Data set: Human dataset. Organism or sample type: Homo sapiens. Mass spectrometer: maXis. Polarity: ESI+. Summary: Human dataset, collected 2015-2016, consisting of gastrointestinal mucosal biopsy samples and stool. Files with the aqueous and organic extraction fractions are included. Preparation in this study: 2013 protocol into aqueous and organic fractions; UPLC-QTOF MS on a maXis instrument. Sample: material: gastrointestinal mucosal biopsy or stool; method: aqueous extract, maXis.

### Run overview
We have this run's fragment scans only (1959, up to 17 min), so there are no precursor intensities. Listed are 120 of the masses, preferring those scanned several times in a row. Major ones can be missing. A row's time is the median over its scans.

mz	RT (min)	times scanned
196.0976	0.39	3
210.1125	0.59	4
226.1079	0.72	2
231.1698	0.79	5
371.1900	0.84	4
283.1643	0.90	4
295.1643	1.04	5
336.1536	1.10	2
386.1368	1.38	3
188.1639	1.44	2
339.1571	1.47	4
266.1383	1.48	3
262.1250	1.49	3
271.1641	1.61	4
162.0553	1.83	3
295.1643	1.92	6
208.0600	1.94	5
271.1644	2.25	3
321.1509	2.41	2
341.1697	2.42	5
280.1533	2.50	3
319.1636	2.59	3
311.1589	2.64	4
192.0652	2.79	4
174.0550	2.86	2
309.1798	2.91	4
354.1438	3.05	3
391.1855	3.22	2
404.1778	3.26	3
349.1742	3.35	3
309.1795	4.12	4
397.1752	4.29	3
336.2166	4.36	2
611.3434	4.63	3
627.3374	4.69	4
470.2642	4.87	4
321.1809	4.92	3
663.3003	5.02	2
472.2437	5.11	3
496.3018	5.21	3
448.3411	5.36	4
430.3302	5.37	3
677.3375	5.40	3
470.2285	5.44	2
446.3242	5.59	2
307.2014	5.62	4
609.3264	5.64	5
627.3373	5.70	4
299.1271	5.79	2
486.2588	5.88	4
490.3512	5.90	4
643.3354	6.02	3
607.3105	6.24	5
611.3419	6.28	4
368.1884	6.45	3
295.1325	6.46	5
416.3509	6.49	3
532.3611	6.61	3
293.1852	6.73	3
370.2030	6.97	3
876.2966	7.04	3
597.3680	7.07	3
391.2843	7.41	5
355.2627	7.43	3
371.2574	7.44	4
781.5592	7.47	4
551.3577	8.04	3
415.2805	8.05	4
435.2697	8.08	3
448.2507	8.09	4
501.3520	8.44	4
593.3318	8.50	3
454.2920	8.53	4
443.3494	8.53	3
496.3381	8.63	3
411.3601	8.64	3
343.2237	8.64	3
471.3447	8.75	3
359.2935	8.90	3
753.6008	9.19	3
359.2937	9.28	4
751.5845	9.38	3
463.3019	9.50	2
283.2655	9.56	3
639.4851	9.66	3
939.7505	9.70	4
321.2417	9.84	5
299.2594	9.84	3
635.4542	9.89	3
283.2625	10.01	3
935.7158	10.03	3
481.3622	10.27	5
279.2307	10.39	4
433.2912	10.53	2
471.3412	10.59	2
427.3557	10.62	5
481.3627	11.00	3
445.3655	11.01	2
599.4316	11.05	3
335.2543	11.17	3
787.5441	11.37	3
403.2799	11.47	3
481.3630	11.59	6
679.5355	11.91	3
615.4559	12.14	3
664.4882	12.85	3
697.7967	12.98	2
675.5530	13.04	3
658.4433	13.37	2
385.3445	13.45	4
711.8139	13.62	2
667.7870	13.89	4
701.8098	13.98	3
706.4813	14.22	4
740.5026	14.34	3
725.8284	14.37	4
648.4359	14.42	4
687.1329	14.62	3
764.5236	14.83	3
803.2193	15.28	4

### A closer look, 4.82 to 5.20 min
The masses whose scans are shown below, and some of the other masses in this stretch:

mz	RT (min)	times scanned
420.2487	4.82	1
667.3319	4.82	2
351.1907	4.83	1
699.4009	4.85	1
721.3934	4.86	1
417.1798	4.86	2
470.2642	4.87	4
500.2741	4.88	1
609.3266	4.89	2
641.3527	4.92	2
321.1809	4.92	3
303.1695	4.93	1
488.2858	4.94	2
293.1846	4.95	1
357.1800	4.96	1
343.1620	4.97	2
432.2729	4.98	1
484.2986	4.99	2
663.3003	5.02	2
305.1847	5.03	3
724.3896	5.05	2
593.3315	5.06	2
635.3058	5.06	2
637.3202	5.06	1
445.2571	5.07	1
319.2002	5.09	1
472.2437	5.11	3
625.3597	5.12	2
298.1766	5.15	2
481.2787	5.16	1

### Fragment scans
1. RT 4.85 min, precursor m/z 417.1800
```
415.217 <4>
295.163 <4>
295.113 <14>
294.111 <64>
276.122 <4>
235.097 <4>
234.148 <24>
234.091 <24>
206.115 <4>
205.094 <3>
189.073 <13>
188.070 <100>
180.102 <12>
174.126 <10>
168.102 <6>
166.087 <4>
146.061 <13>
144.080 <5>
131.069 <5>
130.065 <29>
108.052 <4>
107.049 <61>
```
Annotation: Likely formula C25H24N2O4 ([M+H]+, ion C25H25N2O4+).
Peak formulas, by exact mass: 107.049 C7H7O+; 130.065 C9H8N+; 144.080 C10H10N+; 146.061 C9H8NO+; 168.102 C9H14NO2+; 180.102 C10H14NO2+; 188.070 C11H10NO2+; 234.091 C16H12NO+ (C9H13NO3 lost); 276.122 C15H18NO4+ (C10H7N lost); 294.111 C18H16NO3+ (C7H9NO lost)

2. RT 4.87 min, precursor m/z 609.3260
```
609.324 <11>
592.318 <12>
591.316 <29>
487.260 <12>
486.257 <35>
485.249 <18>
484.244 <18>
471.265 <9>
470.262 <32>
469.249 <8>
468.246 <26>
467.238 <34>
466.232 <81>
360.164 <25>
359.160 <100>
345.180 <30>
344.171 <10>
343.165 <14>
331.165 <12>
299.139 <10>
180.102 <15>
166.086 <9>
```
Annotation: Likely formula C33H44N4O7 ([M+H]+, ion C33H45N4O7+). Class: Tetrapyrroles and derivatives.
Peak formulas, by exact mass: 166.086 C9H12NO2+; 180.102 C10H14NO2+; 299.139 C17H19N2O3+; 331.165 C18H23N2O4+; 343.165 C19H23N2O4+; 344.171 C16H26NO7+; 345.180 C19H25N2O4+; 359.160 C19H23N2O5+; 466.232 C26H32N3O5+ (C7H13NO2 lost); 468.246 C26H34N3O5+ (C7H11NO2 lost); 470.262 C26H36N3O5+ (C7H9NO2 lost); 484.244 C26H34N3O6+ (C7H11NO lost); 486.257 C26H36N3O6+ (C7H9NO lost); 591.316 C33H43N4O6+ (H2O lost); 609.324 C33H45N4O7+ precursor

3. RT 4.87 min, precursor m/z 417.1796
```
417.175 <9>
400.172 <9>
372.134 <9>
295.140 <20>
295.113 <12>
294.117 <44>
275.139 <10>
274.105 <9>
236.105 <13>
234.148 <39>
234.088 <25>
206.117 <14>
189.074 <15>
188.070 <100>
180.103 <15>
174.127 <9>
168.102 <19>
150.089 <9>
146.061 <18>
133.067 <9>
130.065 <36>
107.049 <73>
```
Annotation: Likely formula C25H24N2O4 ([M+H]+, ion C25H25N2O4+). This scan alone may not settle the call.
Peak formulas, by exact mass: 107.049 C7H7O+; 130.065 C9H8N+; 146.061 C9H8NO+; 168.102 C9H14NO2+; 174.127 C12H16N+; 180.103 C10H14NO2+; 188.070 C11H10NO2+; 206.117 C12H16NO2+; 234.088 C13H14O4+•; 236.105 C13H16O4+•; 275.139 C15H19N2O3+ (C10H6O lost)

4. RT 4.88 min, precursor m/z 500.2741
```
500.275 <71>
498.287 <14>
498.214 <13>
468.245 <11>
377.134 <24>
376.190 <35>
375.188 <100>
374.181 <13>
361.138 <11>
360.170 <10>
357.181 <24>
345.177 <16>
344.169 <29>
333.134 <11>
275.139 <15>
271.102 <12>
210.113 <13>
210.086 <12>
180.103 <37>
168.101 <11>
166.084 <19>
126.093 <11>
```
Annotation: Candidate ion formulas, none certain: C23H44NNaO7P+, score 0.19.

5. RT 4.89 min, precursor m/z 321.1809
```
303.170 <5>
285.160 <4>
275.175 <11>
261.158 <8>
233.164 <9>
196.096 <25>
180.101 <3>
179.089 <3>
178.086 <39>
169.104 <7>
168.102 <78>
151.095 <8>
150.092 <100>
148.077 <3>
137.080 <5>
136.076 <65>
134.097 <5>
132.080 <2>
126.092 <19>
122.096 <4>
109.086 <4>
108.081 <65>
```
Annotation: Likely formula C17H24N2O4 ([M+H]+, ion C17H25N2O4+).
Peak formulas, by exact mass: 108.081 C7H10N+; 126.092 C7H12NO+ (C10H13NO3 lost); 136.076 C8H10NO+ (C9H15NO3 lost); 150.092 C9H12NO+ (C8H13NO3 lost); 168.102 C9H14NO2+ (C8H11NO2 lost); 178.086 C10H12NO2+ (C7H13NO2 lost); 196.096 C10H14NO3+ (C7H11NO lost); 233.164 C14H21N2O+ (C3H4O3 lost); 261.158 C15H21N2O2+ (C2H4O2 lost); 275.175 C16H23N2O2+ (CH2O2 lost); 303.170 C17H23N2O3+ (H2O lost)

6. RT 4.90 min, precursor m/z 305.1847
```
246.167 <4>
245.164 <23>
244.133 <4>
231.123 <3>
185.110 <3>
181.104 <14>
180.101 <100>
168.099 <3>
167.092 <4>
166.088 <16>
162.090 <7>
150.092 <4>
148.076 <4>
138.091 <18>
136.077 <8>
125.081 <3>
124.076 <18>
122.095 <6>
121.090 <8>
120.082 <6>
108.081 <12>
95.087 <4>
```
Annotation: The ion is C17H25N2O3+.
Peak formulas, by exact mass: 108.081 C7H10N+ (C10H15NO3 lost); 122.095 C8H12N+ (C9H13NO3 lost); 124.076 C7H10NO+ (C10H15NO2 lost); 138.091 C8H12NO+ (C9H13NO2 lost); 180.101 C10H14NO2+ (C7H11NO lost); 245.164 C15H21N2O+ (C2H4O2 lost)

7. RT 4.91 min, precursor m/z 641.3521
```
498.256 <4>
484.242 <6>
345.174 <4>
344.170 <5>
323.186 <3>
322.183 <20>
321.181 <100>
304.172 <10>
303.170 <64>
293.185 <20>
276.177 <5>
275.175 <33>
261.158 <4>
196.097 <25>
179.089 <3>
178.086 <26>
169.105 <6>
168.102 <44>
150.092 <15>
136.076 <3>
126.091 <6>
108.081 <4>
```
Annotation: Appears at about the same time as scan 5, and together they fit one molecule, C17H24N2O4, as [M+H]+ there and [2M+H]+ here. That would make the ion C34H49N4O8+.
Peak formulas, by exact mass: 108.081 C7H10N+; 126.091 C7H12NO+; 150.092 C9H12NO+; 168.102 C9H14NO2+; 178.086 C10H12NO2+; 196.097 C10H14NO3+; 275.175 C16H23N2O2+; 293.185 C16H25N2O3+; 303.170 C17H23N2O3+; 321.181 C17H25N2O4+; 344.170 C16H26NO7+; 484.242 C26H34N3O6+ (C8H15NO2 lost)

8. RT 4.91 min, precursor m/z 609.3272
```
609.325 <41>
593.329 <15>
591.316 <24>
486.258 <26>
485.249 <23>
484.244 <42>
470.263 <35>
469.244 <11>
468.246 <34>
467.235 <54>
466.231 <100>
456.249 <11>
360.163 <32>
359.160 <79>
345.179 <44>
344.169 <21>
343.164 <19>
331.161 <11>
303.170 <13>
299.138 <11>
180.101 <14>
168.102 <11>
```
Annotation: Likely formula C33H44N4O7 ([M+H]+, ion C33H45N4O7+).
Peak formulas, by exact mass: 168.102 C9H14NO2+; 180.101 C10H14NO2+; 299.138 C17H19N2O3+; 303.170 C17H23N2O3+; 331.161 C13H23N4O6+; 343.164 C19H23N2O4+; 344.169 C16H26NO7+; 345.179 C19H25N2O4+; 359.160 C19H23N2O5+; 456.249 C25H34N3O5+ (C8H11NO2 lost); 466.231 C26H32N3O5+ (C7H13NO2 lost); 467.235 C30H31N2O3+; 469.244 C25H33N4O5+ (C8H12O2 lost); 470.263 C26H36N3O5+ (C7H9NO2 lost); 484.244 C26H34N3O6+ (C7H11NO lost); 485.249 C26H35N3O6+•; 486.258 C26H36N3O6+ (C7H9NO lost); 591.316 C33H43N4O6+ (H2O lost); 609.325 C33H45N4O7+ precursor

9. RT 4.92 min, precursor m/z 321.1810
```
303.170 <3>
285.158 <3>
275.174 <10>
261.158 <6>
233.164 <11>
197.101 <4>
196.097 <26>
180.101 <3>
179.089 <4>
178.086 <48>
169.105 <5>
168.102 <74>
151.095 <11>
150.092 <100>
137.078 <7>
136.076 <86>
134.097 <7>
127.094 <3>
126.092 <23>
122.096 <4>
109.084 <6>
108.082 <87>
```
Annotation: Likely formula C17H24N2O4 ([M+H]+, ion C17H25N2O4+).
Peak formulas, by exact mass: 126.092 C7H12NO+ (C10H13NO3 lost); 134.097 C9H12N+ (C8H13NO4 lost); 136.076 C8H10NO+ (C9H15NO3 lost); 150.092 C9H12NO+ (C8H13NO3 lost); 168.102 C9H14NO2+ (C8H11NO2 lost); 178.086 C10H12NO2+ (C7H13NO2 lost); 196.097 C10H14NO3+ (C7H11NO lost); 233.164 C14H21N2O+ (C3H4O3 lost); 261.158 C15H21N2O2+ (C2H4O2 lost); 275.174 C16H23N2O2+ (CH2O2 lost)

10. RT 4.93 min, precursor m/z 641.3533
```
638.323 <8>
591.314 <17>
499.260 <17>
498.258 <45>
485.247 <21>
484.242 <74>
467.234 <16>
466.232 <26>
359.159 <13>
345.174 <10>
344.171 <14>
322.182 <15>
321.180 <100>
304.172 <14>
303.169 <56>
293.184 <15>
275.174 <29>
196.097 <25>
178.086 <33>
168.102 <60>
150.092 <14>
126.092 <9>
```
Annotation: Appears at about the same time as scan 5, and together they fit one molecule, C17H24N2O4, as [M+H]+ there and [2M+H]+ here. The ion is then C34H49N4O8+.
Peak formulas, by exact mass: 126.092 C7H12NO+; 150.092 C9H12NO+; 168.102 C9H14NO2+; 178.086 C10H12NO2+; 196.097 C10H14NO3+; 275.174 C16H23N2O2+; 293.184 C16H25N2O3+; 303.169 C17H23N2O3+; 321.180 C17H25N2O4+; 344.171 C16H26NO7+; 359.159 C19H23N2O5+; 466.232 C26H32N3O5+ (C8H17NO3 lost); 484.242 C26H34N3O6+ (C8H15NO2 lost); 498.258 C27H36N3O6+ (C7H13NO2 lost); 591.314 C33H43N4O6+

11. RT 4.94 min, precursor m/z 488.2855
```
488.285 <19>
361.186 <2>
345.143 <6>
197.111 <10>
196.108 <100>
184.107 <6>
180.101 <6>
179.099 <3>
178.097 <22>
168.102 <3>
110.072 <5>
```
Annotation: Unknown.

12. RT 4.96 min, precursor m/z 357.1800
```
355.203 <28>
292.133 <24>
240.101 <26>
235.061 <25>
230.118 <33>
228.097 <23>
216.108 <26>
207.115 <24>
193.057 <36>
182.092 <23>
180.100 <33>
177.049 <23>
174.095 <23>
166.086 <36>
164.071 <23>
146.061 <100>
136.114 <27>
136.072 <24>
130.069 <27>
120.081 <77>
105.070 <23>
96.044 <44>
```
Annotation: By mass alone: 120.081 C8H10N+, 105.070 C8H9+, 96.044 C5H6NO+. Often a marker: 120.081 (phenylalanine immonium); isomers are possible.

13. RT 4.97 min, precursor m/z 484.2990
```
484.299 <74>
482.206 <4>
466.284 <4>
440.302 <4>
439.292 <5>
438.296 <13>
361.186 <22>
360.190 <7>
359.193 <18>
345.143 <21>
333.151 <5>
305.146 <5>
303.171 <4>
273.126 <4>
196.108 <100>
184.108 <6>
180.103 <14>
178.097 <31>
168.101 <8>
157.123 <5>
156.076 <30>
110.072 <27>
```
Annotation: Precursor loses CH2O2 to 438.296. By mass alone: 156.076 C6H10N3O2+. Candidate ion formulas, none certain: C24H42N3O7+, score 0.27.

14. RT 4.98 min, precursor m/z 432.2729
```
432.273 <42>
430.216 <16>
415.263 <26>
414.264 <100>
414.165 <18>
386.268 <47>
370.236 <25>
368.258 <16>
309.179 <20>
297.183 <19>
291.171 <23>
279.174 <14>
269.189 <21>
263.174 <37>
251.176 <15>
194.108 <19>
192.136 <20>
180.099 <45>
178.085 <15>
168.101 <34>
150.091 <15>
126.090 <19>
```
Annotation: The ion is C25H38NO5+.
Peak formulas, by exact mass: 150.091 C9H12NO+; 168.101 C9H14NO2+; 178.085 C10H12NO2+; 194.108 C15H14+•; 269.189 C19H25O+ (C6H13NO4 lost); 297.183 C20H25O2+ (C5H13NO3 lost); 368.258 C24H34NO2+ (CH2O2 + H2O lost); 370.236 C23H32NO3+ (C2H6O2 lost); 386.268 C24H36NO3+ (CH2O2 lost); 414.264 C25H36NO4+ (H2O lost); 432.273 C25H38NO5+ precursor

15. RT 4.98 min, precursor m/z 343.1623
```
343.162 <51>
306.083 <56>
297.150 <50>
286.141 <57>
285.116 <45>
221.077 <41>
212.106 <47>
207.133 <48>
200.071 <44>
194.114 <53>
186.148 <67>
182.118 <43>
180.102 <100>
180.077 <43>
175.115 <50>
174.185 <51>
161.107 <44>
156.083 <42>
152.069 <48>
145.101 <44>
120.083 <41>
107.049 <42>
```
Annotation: Comes out with scan 5, and together they fit one molecule, C17H24N2O4, as [M+H]+ there and [M+Na]+ here. The ion is then C17H24N2NaO4+.
Peak formulas, by exact mass: 107.049 C7H7O+; 145.101 C11H13+ (C6H11N2NaO4 lost); 161.107 C10H13N2+ (C7H11NaO4 lost); 180.077 C10H12O3+•; 180.102 C10H14NO2+ (C7H10NNaO2 lost); 182.118 C10H16NO2+ (C7H8NNaO2 lost); 186.148 C10H20NO2+ (C7H4NNaO2 lost); 194.114 C9H17NNaO2+ (C8H7NO2 lost); 200.071 C12H10NO2+; 207.133 C8H19N2O4+ (C9H5Na lost); 212.106 C14H14NO+; 221.077 C10H14NaO4+ (C7H10N2 lost); 286.141 C15H21NNaO3+ (C2H3NO lost); 343.162 C17H24N2NaO4+ precursor

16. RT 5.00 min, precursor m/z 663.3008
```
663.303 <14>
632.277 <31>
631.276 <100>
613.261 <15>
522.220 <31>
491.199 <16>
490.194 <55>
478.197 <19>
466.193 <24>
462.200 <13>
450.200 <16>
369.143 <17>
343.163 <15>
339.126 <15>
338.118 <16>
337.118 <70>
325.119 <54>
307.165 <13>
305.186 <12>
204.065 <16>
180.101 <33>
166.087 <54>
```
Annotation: Likely formula C35H42N4O9 ([M+H]+, ion C35H43N4O9+).
Ranked candidates for C35H42N4O9 [M+H]+: COC(=O)C1C(=O)c2c([nH]c(Cc3[nH]c(C=O)c(C)c3CCO)c2C)C1c1[nH]c(CC2NC(=O)C(CCO)=C2C)c(C)c1CCC(=O)O (in silico) (22%); none of these (78%)
Peak formulas, by exact mass: 166.087 C9H12NO2+; 204.065 C11H10NO3+; 305.186 C17H25N2O3+; 307.165 C16H23N2O4+; 325.119 C18H17N2O4+; 337.118 C19H17N2O4+; 343.163 C19H23N2O4+; 369.143 C20H21N2O5+; 450.200 C25H28N3O5+; 462.200 C26H28N3O5+; 478.197 C26H28N3O6+ (C9H15NO3 lost); 522.220 C28H32N3O7+ (C7H11NO2 lost); 631.276 C34H39N4O8+ (CH4O lost); 663.303 C35H43N4O9+ precursor

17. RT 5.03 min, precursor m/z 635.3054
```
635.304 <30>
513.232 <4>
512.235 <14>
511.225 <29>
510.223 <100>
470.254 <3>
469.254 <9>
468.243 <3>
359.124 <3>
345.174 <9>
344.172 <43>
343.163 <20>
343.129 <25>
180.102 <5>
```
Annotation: Likely formula C34H42N4O8 ([M+H]+, ion C34H43N4O8+). Class: Tetrapyrroles and derivatives.
Peak formulas, by exact mass: 180.102 C10H14NO2+; 343.129 C18H19N2O5+; 343.163 C19H23N2O4+; 344.172 C19H24N2O4+•; 469.254 C23H37N2O8+ (C11H6N2 lost); 510.223 C27H32N3O7+ (C7H11NO lost)

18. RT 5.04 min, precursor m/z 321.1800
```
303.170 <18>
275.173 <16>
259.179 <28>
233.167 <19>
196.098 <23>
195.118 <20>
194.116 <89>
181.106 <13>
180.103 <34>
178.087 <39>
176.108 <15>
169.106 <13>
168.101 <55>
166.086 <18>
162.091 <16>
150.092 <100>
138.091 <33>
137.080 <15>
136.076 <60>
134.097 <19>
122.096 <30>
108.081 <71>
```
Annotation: Likely formula C17H24N2O4 ([M+H]+, ion C17H25N2O4+).
Peak formulas, by exact mass: 108.081 C7H10N+; 122.096 C8H12N+ (C9H13NO4 lost); 134.097 C9H12N+ (C8H13NO4 lost); 136.076 C8H10NO+ (C9H15NO3 lost); 138.091 C8H12NO+ (C9H13NO3 lost); 150.092 C9H12NO+ (C8H13NO3 lost); 162.091 C10H12NO+ (C7H13NO3 lost); 166.086 C9H12NO2+ (C8H13NO2 lost); 168.101 C9H14NO2+ (C8H11NO2 lost); 178.087 C10H12NO2+ (C7H13NO2 lost); 194.116 C11H16NO2+ (C6H9NO2 lost); 259.179 C16H23N2O+ (CH2O3 lost); 303.170 C17H23N2O3+ (H2O lost)

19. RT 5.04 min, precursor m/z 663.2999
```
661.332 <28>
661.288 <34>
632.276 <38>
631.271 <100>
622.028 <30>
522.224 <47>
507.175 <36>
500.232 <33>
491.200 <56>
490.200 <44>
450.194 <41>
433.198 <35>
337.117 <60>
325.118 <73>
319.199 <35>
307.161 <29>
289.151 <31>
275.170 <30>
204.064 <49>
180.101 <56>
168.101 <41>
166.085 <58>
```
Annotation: Likely formula C35H42N4O9 ([M+H]+, ion C35H43N4O9+). This scan alone may not settle the call.
Ranked candidates for C35H42N4O9 [M+H]+: COC(=O)C1C(=O)c2c([nH]c(Cc3[nH]c(C=O)c(C)c3CCO)c2C)C1c1[nH]c(CC2NC(=O)C(CCO)=C2C)c(C)c1CCC(=O)O (in silico) (17%); none of these (83%)
Peak formulas, by exact mass: 166.085 C7H10N4O+•; 168.101 C7H12N4O+•; 180.101 C10H14NO2+; 275.170 C11H23N4O4+; 289.151 C11H21N4O5+; 307.161 C11H23N4O6+; 325.118 C18H17N2O4+; 337.117 C19H17N2O4+; 450.194 C29H26N2O3+•; 490.200 C32H28NO4+; 491.200 C24H31N2O9+ (C11H12N2 lost); 500.232 C33H30N3O2+; 507.175 C27H27N2O8+ (C8H16N2O lost)

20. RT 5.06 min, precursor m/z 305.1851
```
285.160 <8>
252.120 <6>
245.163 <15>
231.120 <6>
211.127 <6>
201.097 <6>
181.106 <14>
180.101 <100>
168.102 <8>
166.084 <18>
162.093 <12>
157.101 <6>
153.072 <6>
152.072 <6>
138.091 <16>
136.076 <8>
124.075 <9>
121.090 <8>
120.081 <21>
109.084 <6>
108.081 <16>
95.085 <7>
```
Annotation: Likely formula C17H24N2O3 ([M+H]+, ion C17H25N2O3+).
Peak formulas, by exact mass: 95.085 C7H11+; 108.081 C7H10N+ (C10H15NO3 lost); 120.081 C8H10N+ (C9H15NO3 lost); 124.075 C7H10NO+ (C10H15NO2 lost); 136.076 C8H10NO+ (C9H15NO2 lost); 138.091 C8H12NO+ (C9H13NO2 lost); 157.101 C12H13+ (C5H12N2O3 lost); 168.102 C9H14NO2+ (C8H11NO lost); 180.101 C10H14NO2+ (C7H11NO lost)

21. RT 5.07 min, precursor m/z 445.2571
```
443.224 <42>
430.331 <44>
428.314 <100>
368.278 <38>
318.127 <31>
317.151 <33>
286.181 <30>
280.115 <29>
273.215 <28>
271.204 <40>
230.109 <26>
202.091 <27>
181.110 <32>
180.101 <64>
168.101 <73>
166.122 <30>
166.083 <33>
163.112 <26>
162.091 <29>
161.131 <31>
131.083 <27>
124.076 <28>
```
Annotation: By mass alone: 163.112 C11H15O+, 124.076 C7H10NO+.

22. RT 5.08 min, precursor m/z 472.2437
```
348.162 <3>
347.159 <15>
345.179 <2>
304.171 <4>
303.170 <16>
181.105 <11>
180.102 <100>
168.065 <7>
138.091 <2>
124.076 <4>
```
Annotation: Candidate ion formulas, none certain: C25H34N3O6+, score 0.09.

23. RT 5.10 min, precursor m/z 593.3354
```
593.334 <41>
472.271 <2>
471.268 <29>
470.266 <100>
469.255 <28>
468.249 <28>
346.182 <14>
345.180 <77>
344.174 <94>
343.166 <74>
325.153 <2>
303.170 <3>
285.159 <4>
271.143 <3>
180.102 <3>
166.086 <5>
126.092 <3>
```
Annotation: Likely formula C33H44N4O6 ([M+H]+, ion C33H45N4O6+).
Peak formulas, by exact mass: 166.086 C9H12NO2+; 343.166 C19H23N2O4+; 344.174 C22H22N3O+; 345.180 C19H25N2O4+; 468.249 C26H34N3O5+ (C7H11NO lost); 469.255 C28H37O6+ (C5H8N4 lost); 593.334 C33H45N4O6+ precursor

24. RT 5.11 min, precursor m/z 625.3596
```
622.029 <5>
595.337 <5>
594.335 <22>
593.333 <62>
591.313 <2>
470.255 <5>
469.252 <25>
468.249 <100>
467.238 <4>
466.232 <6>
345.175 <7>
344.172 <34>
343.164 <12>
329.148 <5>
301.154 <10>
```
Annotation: Likely formula C34H48N4O7 ([M+H]+, ion C34H49N4O7+). Class: Tetrapyrroles and derivatives.
Peak formulas, by exact mass: 301.154 C17H21N2O3+; 329.148 C18H21N2O4+; 343.164 C19H23N2O4+; 344.172 C19H24N2O4+•; 466.232 C26H32N3O5+ (C8H17NO2 lost); 468.249 C26H34N3O5+ (C8H15NO2 lost); 593.333 C33H45N4O6+ (CH4O lost)

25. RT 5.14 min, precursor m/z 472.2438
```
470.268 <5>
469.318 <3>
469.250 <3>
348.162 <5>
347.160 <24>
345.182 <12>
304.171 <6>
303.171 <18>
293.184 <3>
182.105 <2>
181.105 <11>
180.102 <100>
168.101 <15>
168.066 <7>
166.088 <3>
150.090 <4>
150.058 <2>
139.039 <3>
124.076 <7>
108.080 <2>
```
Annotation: By mass alone: 168.066 C8H10NO3+, 124.076 C7H10NO+.

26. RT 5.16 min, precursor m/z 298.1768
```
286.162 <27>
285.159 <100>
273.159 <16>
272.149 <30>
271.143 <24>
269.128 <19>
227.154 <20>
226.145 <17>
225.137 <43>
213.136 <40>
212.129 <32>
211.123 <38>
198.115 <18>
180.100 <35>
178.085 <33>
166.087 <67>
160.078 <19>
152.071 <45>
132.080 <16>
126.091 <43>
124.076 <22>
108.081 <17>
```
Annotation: By mass alone: 166.087 C9H12NO2+, 152.071 C8H10NO2+, 132.080 C9H10N+, 124.076 C7H10NO+, 108.081 C7H10N+.

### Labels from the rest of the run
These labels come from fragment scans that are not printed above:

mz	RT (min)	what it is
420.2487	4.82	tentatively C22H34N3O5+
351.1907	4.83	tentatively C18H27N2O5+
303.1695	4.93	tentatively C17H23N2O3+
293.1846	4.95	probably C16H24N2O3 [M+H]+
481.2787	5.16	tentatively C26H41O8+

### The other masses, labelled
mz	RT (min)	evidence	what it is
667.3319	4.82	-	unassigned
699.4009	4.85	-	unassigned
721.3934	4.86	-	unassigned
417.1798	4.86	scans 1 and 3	probably C25H24N2O4 [M+H]+
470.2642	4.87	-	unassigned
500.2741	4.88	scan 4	unassigned
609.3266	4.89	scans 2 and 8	probably C33H44N4O7 [M+H]+
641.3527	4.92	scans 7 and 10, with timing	probably [2M+H]+ of the molecule that gives 321.1809 (C17H24N2O4)
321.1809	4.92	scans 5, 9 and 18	probably C17H24N2O4 [M+H]+
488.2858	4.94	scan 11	unassigned
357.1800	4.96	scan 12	unassigned
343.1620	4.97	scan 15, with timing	probably [M+Na]+ of the molecule that gives 321.1809 (C17H24N2O4)
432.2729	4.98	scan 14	C25H38NO5+
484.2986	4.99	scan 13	unassigned
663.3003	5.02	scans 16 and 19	probably C35H42N4O9 [M+H]+
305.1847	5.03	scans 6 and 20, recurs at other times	probably C17H24N2O3 [M+H]+ (perhaps background, or a peak's tail)
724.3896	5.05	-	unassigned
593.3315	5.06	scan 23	probably C33H44N4O6 [M+H]+
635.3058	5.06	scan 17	probably C34H42N4O8 [M+H]+
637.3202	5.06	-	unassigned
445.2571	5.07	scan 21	unassigned
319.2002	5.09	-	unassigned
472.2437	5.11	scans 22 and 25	unassigned
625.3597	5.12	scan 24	probably C34H48N4O7 [M+H]+
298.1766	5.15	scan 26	unassigned

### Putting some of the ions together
- At 4.92 min, 3 masses probably come from one molecule, C17H24N2O4: 321.1809 [M+H]+, 343.1620 [M+Na]+ and 641.3527 [2M+H]+.